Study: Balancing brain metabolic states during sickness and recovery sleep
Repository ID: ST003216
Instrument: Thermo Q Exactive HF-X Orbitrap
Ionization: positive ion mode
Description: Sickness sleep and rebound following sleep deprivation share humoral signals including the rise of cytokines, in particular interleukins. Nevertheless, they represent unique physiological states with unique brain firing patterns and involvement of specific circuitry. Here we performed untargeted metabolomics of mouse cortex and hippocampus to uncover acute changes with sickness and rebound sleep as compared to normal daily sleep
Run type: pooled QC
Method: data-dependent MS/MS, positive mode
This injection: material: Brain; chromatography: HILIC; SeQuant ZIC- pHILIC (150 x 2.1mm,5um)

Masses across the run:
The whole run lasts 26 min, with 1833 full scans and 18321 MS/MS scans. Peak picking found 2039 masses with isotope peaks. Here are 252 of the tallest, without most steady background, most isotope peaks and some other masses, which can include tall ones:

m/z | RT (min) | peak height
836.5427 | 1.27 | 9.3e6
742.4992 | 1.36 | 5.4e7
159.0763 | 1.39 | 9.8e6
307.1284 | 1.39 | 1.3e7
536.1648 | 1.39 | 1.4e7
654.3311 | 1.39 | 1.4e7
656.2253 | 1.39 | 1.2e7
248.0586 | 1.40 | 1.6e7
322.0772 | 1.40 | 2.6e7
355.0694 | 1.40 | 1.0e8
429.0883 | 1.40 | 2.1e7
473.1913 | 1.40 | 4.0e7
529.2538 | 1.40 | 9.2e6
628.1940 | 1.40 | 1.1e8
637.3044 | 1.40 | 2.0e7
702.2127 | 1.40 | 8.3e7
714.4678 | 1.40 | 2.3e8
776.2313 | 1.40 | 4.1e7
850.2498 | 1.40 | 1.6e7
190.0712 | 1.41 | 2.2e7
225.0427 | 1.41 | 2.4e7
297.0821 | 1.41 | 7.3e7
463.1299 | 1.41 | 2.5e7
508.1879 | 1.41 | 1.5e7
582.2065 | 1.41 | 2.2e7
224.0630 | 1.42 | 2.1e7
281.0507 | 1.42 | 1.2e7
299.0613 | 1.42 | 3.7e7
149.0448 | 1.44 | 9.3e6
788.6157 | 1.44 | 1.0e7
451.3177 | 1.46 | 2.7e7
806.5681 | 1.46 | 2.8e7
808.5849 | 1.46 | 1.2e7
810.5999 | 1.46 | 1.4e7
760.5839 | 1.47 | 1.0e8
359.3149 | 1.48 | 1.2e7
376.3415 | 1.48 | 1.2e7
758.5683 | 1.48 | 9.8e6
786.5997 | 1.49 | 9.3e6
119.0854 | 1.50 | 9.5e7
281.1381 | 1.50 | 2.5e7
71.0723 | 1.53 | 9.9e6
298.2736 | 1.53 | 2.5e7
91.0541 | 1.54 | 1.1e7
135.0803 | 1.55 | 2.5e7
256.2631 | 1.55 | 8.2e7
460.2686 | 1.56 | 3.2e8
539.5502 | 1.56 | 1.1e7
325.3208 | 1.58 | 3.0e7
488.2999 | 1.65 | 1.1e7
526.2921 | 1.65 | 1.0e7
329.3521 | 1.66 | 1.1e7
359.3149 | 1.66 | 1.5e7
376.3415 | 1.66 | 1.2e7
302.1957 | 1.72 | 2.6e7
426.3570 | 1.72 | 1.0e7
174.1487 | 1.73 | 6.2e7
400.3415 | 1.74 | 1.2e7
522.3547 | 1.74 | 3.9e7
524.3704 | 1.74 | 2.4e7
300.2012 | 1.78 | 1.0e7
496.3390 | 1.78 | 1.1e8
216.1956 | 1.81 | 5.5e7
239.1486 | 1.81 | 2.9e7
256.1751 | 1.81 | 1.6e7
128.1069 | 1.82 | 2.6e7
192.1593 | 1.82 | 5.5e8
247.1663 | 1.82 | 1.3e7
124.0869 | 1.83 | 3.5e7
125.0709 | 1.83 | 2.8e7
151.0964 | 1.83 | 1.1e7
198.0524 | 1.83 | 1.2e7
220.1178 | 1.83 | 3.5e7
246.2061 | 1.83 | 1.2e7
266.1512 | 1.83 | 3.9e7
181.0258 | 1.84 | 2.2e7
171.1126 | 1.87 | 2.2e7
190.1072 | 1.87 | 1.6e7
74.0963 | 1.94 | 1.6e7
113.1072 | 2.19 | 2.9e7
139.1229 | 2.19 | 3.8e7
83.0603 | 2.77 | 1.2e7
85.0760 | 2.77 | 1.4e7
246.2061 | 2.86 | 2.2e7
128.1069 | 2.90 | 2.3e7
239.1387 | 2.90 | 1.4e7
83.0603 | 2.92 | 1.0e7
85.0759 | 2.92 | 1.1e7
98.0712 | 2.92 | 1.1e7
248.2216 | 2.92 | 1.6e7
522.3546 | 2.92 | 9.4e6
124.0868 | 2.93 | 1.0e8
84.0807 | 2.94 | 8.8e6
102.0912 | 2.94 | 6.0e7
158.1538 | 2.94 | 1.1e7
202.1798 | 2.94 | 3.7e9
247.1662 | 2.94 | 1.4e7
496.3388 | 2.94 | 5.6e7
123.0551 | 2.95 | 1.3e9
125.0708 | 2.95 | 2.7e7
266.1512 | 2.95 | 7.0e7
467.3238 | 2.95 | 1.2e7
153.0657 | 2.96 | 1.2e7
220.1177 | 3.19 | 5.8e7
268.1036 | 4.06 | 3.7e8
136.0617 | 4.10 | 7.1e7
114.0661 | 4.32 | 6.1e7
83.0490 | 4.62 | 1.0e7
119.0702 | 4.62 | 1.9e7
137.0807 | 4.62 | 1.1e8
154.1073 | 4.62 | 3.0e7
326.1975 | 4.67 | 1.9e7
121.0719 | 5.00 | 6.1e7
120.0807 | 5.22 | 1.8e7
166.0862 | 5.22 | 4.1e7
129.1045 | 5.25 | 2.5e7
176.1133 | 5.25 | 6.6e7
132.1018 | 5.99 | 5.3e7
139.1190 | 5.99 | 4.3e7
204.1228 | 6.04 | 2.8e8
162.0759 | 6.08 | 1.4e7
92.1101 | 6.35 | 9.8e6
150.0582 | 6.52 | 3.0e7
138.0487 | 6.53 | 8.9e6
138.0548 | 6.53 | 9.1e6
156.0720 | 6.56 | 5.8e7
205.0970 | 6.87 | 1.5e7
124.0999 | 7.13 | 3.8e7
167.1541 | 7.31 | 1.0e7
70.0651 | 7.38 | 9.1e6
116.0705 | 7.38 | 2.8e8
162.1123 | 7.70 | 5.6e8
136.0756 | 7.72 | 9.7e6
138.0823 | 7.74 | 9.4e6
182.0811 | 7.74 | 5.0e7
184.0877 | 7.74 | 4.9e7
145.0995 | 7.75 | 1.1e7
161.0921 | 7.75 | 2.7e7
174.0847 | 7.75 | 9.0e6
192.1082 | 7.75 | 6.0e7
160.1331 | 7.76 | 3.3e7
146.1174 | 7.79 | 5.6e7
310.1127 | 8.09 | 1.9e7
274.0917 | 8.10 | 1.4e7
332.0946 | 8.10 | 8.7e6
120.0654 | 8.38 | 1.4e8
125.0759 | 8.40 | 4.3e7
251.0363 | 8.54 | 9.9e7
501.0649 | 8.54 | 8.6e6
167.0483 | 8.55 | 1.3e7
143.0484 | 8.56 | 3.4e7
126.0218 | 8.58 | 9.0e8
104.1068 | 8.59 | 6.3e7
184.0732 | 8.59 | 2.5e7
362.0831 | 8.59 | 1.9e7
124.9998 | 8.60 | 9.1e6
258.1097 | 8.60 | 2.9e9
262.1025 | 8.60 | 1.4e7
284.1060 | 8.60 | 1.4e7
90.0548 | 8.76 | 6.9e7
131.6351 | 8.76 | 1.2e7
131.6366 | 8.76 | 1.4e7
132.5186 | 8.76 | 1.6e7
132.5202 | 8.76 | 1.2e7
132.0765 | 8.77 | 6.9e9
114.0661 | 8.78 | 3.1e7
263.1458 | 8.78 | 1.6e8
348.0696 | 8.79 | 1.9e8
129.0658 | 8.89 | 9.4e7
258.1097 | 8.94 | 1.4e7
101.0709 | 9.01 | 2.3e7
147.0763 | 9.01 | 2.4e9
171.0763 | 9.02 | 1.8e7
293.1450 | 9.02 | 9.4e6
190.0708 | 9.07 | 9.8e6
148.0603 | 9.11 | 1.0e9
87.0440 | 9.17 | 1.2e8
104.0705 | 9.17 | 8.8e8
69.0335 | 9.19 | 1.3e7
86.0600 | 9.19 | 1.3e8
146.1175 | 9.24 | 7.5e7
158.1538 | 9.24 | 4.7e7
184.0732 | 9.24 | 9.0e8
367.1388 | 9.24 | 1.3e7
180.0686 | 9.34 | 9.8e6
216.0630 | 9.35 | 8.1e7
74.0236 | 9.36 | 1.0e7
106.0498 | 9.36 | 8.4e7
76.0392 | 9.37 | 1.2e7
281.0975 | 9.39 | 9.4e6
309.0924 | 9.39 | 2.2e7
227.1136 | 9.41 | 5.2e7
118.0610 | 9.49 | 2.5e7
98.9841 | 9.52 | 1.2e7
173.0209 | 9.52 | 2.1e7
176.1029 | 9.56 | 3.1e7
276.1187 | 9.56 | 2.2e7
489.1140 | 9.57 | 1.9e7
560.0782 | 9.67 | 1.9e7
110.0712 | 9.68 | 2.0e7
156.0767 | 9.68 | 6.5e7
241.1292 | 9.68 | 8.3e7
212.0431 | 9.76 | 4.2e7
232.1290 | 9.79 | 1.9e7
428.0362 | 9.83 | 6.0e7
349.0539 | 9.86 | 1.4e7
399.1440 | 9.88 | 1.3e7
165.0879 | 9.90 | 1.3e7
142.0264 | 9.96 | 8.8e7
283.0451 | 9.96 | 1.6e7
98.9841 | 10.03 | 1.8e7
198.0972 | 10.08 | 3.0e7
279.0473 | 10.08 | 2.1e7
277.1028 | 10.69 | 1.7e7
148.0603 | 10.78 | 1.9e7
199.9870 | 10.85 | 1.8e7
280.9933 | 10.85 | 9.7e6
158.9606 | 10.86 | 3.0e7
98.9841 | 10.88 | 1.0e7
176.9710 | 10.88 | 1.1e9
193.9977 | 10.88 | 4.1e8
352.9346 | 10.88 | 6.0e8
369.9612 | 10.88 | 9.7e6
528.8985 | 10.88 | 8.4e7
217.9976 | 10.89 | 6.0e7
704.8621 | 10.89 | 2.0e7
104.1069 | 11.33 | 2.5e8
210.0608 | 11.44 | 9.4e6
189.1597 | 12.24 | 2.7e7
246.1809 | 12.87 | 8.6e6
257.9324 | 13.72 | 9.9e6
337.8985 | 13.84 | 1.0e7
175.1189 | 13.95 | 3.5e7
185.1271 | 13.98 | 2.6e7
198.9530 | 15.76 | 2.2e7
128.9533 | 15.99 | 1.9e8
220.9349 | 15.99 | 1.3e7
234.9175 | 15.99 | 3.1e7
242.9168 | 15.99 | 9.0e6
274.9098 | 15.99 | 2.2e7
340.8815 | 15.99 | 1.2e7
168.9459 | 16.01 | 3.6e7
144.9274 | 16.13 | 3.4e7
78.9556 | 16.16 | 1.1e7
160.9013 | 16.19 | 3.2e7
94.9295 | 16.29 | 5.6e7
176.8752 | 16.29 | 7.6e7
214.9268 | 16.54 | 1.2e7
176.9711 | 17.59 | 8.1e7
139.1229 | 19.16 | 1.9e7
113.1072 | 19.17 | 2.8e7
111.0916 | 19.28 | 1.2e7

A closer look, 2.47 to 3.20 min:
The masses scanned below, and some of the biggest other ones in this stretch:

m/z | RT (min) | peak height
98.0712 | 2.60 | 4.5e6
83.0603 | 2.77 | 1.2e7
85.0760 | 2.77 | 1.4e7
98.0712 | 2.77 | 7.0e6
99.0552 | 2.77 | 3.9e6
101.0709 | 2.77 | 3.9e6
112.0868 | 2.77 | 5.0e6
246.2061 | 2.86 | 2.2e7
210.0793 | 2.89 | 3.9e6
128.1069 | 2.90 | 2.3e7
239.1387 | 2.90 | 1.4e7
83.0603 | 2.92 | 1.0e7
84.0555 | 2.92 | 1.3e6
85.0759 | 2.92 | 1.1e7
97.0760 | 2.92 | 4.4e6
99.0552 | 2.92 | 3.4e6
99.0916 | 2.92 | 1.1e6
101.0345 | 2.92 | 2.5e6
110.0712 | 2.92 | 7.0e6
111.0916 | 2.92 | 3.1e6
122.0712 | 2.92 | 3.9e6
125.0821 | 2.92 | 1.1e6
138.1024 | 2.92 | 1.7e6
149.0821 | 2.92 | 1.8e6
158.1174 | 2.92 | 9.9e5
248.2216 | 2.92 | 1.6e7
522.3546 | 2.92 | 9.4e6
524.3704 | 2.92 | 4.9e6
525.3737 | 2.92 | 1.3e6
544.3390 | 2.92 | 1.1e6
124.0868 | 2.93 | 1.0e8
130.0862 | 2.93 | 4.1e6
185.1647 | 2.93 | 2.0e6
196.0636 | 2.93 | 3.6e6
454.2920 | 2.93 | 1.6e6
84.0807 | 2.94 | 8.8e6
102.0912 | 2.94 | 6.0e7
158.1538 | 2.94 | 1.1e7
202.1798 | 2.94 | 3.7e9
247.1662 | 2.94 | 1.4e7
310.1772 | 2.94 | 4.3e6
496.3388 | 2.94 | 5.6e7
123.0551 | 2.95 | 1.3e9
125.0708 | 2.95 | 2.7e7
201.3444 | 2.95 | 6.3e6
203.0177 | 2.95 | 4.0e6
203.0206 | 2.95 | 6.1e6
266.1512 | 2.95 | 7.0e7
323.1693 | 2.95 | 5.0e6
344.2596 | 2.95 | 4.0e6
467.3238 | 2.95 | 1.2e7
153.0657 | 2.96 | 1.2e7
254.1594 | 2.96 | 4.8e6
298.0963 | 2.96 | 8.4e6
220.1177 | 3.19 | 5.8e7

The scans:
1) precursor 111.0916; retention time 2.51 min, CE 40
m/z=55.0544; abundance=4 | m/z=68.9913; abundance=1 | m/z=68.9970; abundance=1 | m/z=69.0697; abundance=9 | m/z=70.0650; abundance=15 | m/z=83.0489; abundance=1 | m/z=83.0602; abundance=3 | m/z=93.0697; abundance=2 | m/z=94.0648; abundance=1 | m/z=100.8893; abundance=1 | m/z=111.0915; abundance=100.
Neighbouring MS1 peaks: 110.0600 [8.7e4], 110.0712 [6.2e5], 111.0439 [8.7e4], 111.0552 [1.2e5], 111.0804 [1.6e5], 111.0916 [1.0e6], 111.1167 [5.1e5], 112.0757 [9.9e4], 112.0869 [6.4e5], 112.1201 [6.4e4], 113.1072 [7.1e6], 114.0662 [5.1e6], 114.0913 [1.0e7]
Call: Composition C6H11N2+; not identified further. (p = 1.00).
Fragment ions:
111.0915 C6H11N2+ (precursor)
94.0648 C6H8N+
83.0602 C4H7N2+
70.0650 C4H8N+
69.0697 C5H9+
55.0544 C4H7+

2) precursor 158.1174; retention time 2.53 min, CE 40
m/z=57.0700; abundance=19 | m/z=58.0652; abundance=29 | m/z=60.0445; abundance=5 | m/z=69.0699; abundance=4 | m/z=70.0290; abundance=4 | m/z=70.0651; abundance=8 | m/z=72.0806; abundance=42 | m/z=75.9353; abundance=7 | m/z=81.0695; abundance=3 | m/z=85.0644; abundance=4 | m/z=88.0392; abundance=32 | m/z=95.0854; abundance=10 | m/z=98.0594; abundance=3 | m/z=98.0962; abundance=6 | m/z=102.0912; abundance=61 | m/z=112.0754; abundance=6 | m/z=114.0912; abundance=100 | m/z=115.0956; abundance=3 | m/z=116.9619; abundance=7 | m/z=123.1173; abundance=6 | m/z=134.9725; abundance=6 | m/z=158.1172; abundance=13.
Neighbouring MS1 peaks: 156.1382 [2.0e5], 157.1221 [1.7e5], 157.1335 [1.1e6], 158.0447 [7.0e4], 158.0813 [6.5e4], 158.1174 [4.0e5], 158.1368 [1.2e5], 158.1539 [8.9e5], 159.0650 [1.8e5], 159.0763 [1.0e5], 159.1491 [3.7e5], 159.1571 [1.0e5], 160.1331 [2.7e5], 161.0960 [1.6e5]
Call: Composition C8H16NO2+; not identified further. (p = 0.98).
Fragment ions:
158.1172 C8H16NO2+ (precursor)
114.0912 C6H12NO+
112.0754 C6H10NO+
102.0912 C5H12NO+
98.0962 C6H12N+
95.0854 C7H11+
88.0392 C3H6NO2+
85.0644 C5H9O+
72.0806 C4H10N+
70.0651 C4H8N+
70.0290 C3H4NO+
69.0699 C5H9+
60.0445 C2H6NO+
58.0652 C3H8N+
57.0700 C4H9+

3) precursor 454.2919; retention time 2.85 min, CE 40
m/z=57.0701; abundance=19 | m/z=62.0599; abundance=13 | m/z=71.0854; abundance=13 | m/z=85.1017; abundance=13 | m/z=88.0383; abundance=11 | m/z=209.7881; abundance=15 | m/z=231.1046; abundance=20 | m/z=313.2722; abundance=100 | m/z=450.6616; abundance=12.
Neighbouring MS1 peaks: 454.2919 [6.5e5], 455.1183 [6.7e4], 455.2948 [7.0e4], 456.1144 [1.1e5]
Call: Level 3: LPE 16:0 | C21H44NO7P | [M+H]+.
Fragment ions:
88.0383 C3H6NO2+
85.1017 C6H13+
71.0854 C5H11+
62.0599 C2H8NO+
57.0701 C4H9+

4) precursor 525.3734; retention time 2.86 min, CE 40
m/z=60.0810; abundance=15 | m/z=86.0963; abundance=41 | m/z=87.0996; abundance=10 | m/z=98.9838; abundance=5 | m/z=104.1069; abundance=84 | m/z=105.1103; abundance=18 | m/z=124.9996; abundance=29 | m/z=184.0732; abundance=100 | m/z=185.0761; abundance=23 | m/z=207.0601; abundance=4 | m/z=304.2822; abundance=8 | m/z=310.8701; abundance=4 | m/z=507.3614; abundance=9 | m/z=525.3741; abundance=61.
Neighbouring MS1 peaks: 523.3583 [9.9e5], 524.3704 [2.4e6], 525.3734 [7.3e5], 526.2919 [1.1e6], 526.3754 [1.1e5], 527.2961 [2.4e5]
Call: Composition C26H55NO7P+; not identified further. (p = 0.98) Class: Glycerophospholipids. What was isolated is the M+1 isotope of that ion.

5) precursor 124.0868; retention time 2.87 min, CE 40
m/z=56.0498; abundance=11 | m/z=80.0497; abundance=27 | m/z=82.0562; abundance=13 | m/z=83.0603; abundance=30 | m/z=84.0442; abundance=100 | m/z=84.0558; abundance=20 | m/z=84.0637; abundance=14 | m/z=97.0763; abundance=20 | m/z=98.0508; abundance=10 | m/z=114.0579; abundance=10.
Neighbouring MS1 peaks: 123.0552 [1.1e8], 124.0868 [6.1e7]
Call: Likely formula C6H9N3 ([M+H]+, ion C6H10N3+). Some main peaks are unassigned, so the spectrum may be mixed.

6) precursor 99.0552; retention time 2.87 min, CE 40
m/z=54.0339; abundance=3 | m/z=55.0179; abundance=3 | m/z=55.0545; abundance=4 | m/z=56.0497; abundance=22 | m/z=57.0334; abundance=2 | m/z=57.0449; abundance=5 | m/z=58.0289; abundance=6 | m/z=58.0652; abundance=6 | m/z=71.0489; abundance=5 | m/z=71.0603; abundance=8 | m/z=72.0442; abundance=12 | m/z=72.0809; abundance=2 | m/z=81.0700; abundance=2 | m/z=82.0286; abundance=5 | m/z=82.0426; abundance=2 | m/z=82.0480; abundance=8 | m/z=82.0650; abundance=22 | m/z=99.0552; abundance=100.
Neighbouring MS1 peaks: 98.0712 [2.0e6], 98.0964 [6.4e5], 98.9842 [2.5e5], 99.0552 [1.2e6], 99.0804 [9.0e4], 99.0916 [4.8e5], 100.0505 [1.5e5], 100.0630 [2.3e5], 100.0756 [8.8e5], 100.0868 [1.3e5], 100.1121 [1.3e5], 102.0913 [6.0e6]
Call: Likely formula C4H6N2O ([M+H]+, ion C4H7N2O+). (p = 0.87).
Fragment ions:
99.0552 C4H7N2O+ (precursor)
82.0286 C4H4NO+
72.0442 C3H6NO+
71.0603 C3H7N2+
58.0289 C2H4NO+
57.0449 C2H5N2+
57.0334 C3H5O+
56.0497 C3H6N+
55.0179 C3H3O+
54.0339 C3H4N+

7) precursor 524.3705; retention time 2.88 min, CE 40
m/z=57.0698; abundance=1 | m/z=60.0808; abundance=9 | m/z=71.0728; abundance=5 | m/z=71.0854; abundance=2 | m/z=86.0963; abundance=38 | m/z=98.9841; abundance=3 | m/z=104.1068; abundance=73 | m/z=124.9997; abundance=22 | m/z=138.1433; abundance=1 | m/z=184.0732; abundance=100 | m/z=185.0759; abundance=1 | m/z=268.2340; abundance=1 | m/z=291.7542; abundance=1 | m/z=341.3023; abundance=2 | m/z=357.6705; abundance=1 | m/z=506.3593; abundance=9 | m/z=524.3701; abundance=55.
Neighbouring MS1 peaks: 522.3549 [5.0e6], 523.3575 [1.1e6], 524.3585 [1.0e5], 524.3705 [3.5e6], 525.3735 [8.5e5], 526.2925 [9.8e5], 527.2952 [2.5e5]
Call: Fragments are those of a lysophosphatidylcholine. Mass fits LPC 18:0, C26H54NO7P, as [M+H]+.
Fragment ions:
524.3701 C26H55NO7P+ (precursor)
506.3593 C26H53NO6P+
184.0732 C5H15NO4P+
124.9997 C2H6O4P+
104.1068 C5H14NO+
86.0963 C5H12N+
60.0808 C3H10N+

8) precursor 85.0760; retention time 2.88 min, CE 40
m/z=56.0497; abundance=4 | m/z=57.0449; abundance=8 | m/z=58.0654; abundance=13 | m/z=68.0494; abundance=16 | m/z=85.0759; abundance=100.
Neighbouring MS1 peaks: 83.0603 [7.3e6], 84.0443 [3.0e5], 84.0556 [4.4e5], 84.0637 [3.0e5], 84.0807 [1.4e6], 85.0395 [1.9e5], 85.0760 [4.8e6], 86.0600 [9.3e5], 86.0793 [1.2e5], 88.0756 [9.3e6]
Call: Composition C4H9N2+; not identified further. (p = 1.00).
Fragment ions:
85.0759 C4H9N2+ (precursor)
68.0494 C4H6N+
58.0654 C3H8N+
57.0449 C2H5N2+
56.0497 C3H6N+

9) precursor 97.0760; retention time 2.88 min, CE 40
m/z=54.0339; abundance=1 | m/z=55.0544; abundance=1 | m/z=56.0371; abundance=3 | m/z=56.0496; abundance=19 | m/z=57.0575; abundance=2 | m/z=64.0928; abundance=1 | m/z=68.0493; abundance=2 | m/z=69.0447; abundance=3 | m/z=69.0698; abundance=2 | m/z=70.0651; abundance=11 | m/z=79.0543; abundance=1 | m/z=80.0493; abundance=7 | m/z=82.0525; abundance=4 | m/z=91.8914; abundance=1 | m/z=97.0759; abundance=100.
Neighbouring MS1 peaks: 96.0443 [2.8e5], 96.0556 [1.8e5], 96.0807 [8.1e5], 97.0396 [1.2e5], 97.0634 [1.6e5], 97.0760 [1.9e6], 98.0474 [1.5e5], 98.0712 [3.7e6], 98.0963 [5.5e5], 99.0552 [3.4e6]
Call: Appears at about the same time as scan 5, which has this ion among its fragments, so it may be a piece formed before the scan. Without that clue: Composition C5H9N2+; not identified further. (p = 1.00).
Fragment ions:
97.0759 C5H9N2+ (precursor)
80.0493 C5H6N+
70.0651 C4H8N+
69.0447 C3H5N2+
68.0493 C4H6N+
56.0496 C3H6N+
55.0544 C4H7+
54.0339 C3H4N+

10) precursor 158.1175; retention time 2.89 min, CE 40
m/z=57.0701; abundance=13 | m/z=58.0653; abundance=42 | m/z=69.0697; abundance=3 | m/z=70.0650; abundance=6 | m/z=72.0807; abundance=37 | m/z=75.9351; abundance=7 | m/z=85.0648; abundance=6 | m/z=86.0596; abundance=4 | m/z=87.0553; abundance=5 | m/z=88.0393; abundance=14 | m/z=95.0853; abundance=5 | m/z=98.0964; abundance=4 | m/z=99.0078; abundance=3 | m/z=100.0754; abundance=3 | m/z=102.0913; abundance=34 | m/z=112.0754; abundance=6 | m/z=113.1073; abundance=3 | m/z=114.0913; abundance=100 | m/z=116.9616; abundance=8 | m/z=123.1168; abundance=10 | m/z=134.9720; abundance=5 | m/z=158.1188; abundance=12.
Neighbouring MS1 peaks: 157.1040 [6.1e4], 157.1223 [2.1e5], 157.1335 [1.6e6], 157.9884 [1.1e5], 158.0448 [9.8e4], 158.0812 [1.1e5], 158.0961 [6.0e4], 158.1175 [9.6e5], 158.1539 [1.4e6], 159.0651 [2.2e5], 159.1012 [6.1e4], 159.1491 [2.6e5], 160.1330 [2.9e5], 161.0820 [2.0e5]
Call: Composition C8H16NO2+; not identified further. (p = 0.98).
Fragment ions:
158.1188 C8H16NO2+ (precursor)
114.0913 C6H12NO+
112.0754 C6H10NO+
102.0913 C5H12NO+
98.0964 C6H12N+
95.0853 C7H11+
88.0393 C3H6NO2+
86.0596 C4H8NO+
85.0648 C5H9O+
72.0807 C4H10N+
70.0650 C4H8N+
58.0653 C3H8N+
57.0701 C4H9+

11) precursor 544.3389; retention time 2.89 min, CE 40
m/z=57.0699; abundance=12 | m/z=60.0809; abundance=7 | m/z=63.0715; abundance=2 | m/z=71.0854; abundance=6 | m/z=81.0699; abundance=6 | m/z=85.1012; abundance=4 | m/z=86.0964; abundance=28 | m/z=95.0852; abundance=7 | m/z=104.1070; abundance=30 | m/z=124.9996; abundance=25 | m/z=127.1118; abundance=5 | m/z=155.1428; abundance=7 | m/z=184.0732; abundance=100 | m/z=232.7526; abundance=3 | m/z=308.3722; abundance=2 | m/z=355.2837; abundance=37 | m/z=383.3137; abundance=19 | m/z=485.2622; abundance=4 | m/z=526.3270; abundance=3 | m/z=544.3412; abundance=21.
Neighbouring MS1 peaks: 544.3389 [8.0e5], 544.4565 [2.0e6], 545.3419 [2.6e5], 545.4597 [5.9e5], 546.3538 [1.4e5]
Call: Probably LPC 20:4, C28H50NO7P, as [M+H]+. (p = 0.89) The spectrum may be mixed.
Fragment ions:
544.3412 C28H51NO7P+ (precursor)
355.2837 C21H39O4+
184.0732 C5H15NO4P+
155.1428 C10H19O+
127.1118 C8H15O+
124.9996 C2H6O4P+
104.1070 C5H14NO+
95.0852 C7H11+
86.0964 C5H12N+
85.1012 C6H13+
81.0699 C6H9+
71.0854 C5H11+
60.0809 C3H10N+
57.0699 C4H9+

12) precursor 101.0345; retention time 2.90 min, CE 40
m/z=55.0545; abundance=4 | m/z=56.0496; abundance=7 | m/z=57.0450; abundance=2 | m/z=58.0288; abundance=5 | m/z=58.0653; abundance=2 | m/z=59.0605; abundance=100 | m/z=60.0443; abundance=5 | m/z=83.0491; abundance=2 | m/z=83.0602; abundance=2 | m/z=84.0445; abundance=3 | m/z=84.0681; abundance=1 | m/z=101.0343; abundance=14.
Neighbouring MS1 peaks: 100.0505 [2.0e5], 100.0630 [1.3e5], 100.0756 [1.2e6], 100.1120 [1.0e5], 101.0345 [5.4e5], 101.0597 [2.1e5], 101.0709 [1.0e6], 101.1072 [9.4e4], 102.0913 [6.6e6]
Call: By mass alone: 58.0288 C2H4NO+. The spectrum may be mixed.

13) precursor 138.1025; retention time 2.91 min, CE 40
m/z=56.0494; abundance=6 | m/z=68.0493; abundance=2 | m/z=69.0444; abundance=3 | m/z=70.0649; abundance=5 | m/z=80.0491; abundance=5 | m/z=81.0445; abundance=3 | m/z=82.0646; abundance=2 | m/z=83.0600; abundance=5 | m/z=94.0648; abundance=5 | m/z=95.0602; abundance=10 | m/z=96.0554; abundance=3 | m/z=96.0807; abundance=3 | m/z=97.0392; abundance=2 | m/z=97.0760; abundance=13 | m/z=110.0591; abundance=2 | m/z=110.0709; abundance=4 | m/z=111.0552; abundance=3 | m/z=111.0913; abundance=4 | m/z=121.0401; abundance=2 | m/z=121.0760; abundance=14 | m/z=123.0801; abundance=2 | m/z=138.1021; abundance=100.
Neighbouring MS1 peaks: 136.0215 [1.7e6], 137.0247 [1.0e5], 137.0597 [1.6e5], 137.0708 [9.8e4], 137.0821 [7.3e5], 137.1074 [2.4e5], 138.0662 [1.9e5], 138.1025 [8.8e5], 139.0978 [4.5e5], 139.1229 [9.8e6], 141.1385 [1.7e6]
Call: Composition C7H12N3+; not identified further. (p = 1.00).
Fragment ions:
138.1021 C7H12N3+ (precursor)
121.0760 C7H9N2+
111.0913 C6H11N2+
110.0709 C5H8N3+
97.0760 C5H9N2+
96.0807 C6H10N+
96.0554 C4H6N3+
95.0602 C5H7N2+
94.0648 C6H8N+
83.0600 C4H7N2+
82.0646 C5H8N+
81.0445 C4H5N2+
80.0491 C5H6N+
70.0649 C4H8N+
69.0444 C3H5N2+
68.0493 C4H6N+
56.0494 C3H6N+

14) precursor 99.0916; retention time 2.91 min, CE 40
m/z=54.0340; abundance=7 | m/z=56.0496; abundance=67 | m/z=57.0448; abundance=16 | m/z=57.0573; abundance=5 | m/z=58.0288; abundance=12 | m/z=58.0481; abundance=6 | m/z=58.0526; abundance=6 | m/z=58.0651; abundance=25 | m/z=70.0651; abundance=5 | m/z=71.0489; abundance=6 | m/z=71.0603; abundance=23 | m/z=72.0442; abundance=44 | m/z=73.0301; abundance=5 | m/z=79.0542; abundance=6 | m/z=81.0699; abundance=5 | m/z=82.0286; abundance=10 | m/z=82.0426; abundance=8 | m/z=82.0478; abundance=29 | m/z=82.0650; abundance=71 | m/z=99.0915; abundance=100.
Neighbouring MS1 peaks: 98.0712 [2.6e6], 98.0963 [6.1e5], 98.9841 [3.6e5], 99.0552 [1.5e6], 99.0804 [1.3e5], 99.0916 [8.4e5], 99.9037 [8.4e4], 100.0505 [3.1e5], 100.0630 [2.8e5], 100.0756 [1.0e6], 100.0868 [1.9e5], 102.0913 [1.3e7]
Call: Composition C5H11N2+; not identified further. (p = 0.99).
Fragment ions:
99.0915 C5H11N2+ (precursor)
82.0650 C5H8N+
71.0603 C3H7N2+
70.0651 C4H8N+
58.0651 C3H8N+
57.0448 C2H5N2+
56.0496 C3H6N+
54.0340 C3H4N+

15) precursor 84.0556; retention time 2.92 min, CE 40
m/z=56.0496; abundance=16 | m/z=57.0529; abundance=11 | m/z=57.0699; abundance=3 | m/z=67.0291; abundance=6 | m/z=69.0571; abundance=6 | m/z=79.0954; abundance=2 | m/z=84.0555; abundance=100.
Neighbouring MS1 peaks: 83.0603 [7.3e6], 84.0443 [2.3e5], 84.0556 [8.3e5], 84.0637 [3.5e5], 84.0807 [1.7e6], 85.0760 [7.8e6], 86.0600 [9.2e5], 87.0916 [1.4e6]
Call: Elutes with scan 5, which has this ion among its fragments, so it may be a piece broken off in the ion source. Without that clue: Tentative composition C3H6N3+. This scan alone may not settle the call. The spectrum may be mixed.

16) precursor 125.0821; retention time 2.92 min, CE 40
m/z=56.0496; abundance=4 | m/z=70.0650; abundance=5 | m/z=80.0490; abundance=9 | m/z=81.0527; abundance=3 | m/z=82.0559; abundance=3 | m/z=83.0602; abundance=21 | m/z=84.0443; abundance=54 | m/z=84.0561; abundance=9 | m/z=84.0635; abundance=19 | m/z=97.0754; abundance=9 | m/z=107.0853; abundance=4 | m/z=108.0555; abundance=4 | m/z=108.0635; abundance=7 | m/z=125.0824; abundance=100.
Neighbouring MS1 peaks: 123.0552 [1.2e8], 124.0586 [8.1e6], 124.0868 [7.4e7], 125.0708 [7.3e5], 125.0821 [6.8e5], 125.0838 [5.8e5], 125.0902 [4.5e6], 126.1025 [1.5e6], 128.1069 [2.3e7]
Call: By mass alone: 108.0555 C5H6N3+, 97.0754 C5H9N2+, 84.0443 C4H6NO+, 83.0602 C4H7N2+, 80.0490 C5H6N+, 70.0650 C4H8N+, 56.0496 C3H6N+. Possible markers: 84.0443 (glutamate or glutamine fragment). The spectrum may be mixed.

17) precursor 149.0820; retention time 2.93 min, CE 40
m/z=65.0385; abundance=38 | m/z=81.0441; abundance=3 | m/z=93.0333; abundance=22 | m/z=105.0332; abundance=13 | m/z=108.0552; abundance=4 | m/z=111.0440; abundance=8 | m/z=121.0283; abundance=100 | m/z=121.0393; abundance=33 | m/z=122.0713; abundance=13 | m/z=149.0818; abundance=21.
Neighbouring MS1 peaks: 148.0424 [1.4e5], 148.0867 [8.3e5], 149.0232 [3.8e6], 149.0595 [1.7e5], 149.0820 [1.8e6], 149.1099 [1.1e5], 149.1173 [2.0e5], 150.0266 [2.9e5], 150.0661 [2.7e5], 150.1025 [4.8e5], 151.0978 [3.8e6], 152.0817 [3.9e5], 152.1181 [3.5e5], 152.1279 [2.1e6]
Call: Tentative composition C7H9N4+. This spectrum alone may not be enough to confirm it. The spectrum may be mixed.

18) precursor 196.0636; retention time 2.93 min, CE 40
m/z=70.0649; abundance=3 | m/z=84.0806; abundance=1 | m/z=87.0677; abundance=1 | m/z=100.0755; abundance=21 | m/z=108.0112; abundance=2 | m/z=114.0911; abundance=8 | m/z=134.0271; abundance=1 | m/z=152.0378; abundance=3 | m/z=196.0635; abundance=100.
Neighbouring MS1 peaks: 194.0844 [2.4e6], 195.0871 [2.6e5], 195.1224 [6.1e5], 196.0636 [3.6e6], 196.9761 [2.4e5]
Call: Putatively MES (C6H13NO4S, [M+H]+): O=S(=O)(O)CCN1CCOCC1 No standard was run, so an isomer is possible. Compound class: Oxazinanes.
Fragment ions:
196.0635 C6H14NO4S+ (precursor)
152.0378 C4H10NO3S+
134.0271 C4H8NO2S+
114.0911 C6H12NO+ (piece *CCN1CCOCC1)
108.0112 C2H6NO2S+
100.0755 C5H10NO+ methylene-morpholinium
84.0806 C5H10N+
70.0649 C4H8N+

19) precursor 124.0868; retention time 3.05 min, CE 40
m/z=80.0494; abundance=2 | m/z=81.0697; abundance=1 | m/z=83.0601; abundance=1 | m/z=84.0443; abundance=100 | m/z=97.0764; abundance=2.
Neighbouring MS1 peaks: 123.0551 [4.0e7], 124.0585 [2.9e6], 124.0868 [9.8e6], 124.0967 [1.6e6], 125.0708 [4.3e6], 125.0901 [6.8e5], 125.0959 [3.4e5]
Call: Tentative composition C6H10N3+. Some main peaks are unassigned, so the spectrum may be mixed.

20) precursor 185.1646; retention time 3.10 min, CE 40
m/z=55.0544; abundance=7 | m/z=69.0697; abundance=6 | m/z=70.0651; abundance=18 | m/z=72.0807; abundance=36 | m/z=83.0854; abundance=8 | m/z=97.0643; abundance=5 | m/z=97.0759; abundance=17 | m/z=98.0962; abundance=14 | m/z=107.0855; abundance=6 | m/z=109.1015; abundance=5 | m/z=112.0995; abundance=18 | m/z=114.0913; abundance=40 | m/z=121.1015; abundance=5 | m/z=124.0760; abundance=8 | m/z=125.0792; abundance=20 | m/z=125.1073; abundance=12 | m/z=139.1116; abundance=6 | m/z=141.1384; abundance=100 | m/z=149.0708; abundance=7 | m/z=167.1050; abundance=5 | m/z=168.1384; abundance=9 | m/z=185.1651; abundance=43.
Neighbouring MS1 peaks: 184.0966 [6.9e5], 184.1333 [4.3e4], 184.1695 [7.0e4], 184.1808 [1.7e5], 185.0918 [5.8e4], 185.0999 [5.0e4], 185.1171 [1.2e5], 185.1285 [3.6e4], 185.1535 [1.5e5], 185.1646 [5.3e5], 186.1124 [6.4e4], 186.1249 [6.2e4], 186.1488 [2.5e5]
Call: Composition C10H21N2O+; not identified further. (p = 0.99).
Fragment ions:
185.1651 C10H21N2O+ (precursor)
168.1384 C10H18NO+
141.1384 C8H17N2+
139.1116 C9H15O+
125.1073 C7H13N2+
121.1015 C9H13+
114.0913 C6H12NO+
109.1015 C8H13+
107.0855 C8H11+
98.0962 C6H12N+
97.0759 C5H9N2+
97.0643 C6H9O+
83.0854 C6H11+
72.0807 C4H10N+
70.0651 C4H8N+
69.0697 C5H9+
55.0544 C4H7+

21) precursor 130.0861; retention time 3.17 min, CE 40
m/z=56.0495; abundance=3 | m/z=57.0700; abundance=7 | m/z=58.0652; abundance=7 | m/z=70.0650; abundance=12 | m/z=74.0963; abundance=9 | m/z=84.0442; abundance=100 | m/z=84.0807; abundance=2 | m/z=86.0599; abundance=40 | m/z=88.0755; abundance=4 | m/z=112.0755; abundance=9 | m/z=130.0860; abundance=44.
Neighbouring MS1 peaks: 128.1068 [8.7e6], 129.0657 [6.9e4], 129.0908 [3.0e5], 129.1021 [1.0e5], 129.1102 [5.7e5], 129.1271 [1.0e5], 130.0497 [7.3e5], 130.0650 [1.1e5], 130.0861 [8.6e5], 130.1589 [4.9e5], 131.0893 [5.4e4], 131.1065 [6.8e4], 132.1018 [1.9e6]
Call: Composition C6H12NO2+; not identified further. Possibly formed in the source. (p = 1.00).
Fragment ions:
130.0860 C6H12NO2+ (precursor)
112.0755 C6H10NO+
88.0755 C4H10NO+
86.0599 C4H8NO+
84.0442 C4H6NO+
74.0963 C4H12N+
70.0650 C4H8N+
58.0652 C3H8N+
57.0700 C4H9+

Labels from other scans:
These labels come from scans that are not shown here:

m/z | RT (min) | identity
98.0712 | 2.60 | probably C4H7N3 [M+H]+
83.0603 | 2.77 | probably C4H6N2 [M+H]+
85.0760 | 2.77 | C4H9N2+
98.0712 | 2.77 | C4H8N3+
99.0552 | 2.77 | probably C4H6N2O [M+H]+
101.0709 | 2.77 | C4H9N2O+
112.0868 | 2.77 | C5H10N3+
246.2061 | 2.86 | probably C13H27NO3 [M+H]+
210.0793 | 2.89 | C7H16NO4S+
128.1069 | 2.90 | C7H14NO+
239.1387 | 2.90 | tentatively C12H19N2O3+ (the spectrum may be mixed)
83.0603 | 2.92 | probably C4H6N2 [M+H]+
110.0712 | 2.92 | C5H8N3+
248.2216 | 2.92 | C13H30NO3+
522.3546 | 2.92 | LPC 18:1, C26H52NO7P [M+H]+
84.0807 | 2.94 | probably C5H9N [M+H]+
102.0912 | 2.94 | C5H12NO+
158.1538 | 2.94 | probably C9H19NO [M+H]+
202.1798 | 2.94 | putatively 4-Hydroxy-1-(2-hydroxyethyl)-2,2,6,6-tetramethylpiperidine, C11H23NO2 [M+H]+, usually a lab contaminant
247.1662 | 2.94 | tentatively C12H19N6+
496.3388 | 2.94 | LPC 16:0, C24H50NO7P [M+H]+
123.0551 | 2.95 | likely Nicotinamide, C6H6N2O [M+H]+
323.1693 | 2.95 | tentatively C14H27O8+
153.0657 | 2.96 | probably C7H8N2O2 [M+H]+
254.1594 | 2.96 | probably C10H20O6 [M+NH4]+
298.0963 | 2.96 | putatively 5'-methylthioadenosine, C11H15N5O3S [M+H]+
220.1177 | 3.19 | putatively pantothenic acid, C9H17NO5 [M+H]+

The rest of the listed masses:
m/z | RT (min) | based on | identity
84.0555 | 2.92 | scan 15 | tentatively C3H6N3+ (the spectrum may be mixed)
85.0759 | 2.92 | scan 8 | C4H9N2+
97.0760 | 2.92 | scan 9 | C5H9N2+
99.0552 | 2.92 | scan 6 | probably C4H6N2O [M+H]+
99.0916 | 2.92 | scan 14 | C5H11N2+
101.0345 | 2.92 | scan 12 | unassigned
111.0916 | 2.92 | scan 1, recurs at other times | C6H11N2+ (perhaps background, or a peak's tail)
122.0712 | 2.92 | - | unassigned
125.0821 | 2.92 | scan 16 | unassigned
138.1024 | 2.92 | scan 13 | C7H12N3+
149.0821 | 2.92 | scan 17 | tentatively C7H9N4+ (the spectrum may be mixed)
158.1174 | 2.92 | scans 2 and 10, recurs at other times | C8H16NO2+ (perhaps background, or a peak's tail)
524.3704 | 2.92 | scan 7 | LPC 18:0, C26H54NO7P [M+H]+
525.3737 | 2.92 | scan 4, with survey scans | probably an isotope peak of 524.3704
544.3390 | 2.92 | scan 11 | likely LPC 20:4, C28H50NO7P [M+H]+ (the spectrum may be mixed)
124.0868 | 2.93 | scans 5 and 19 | probably C6H9N3 [M+H]+ (the spectrum may be mixed)
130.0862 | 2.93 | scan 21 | C6H12NO2+
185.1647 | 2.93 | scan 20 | C10H21N2O+
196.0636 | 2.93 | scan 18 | putatively MES, C6H13NO4S [M+H]+, usually a lab contaminant
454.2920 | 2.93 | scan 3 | LPE 16:0, C21H44NO7P [M+H]+
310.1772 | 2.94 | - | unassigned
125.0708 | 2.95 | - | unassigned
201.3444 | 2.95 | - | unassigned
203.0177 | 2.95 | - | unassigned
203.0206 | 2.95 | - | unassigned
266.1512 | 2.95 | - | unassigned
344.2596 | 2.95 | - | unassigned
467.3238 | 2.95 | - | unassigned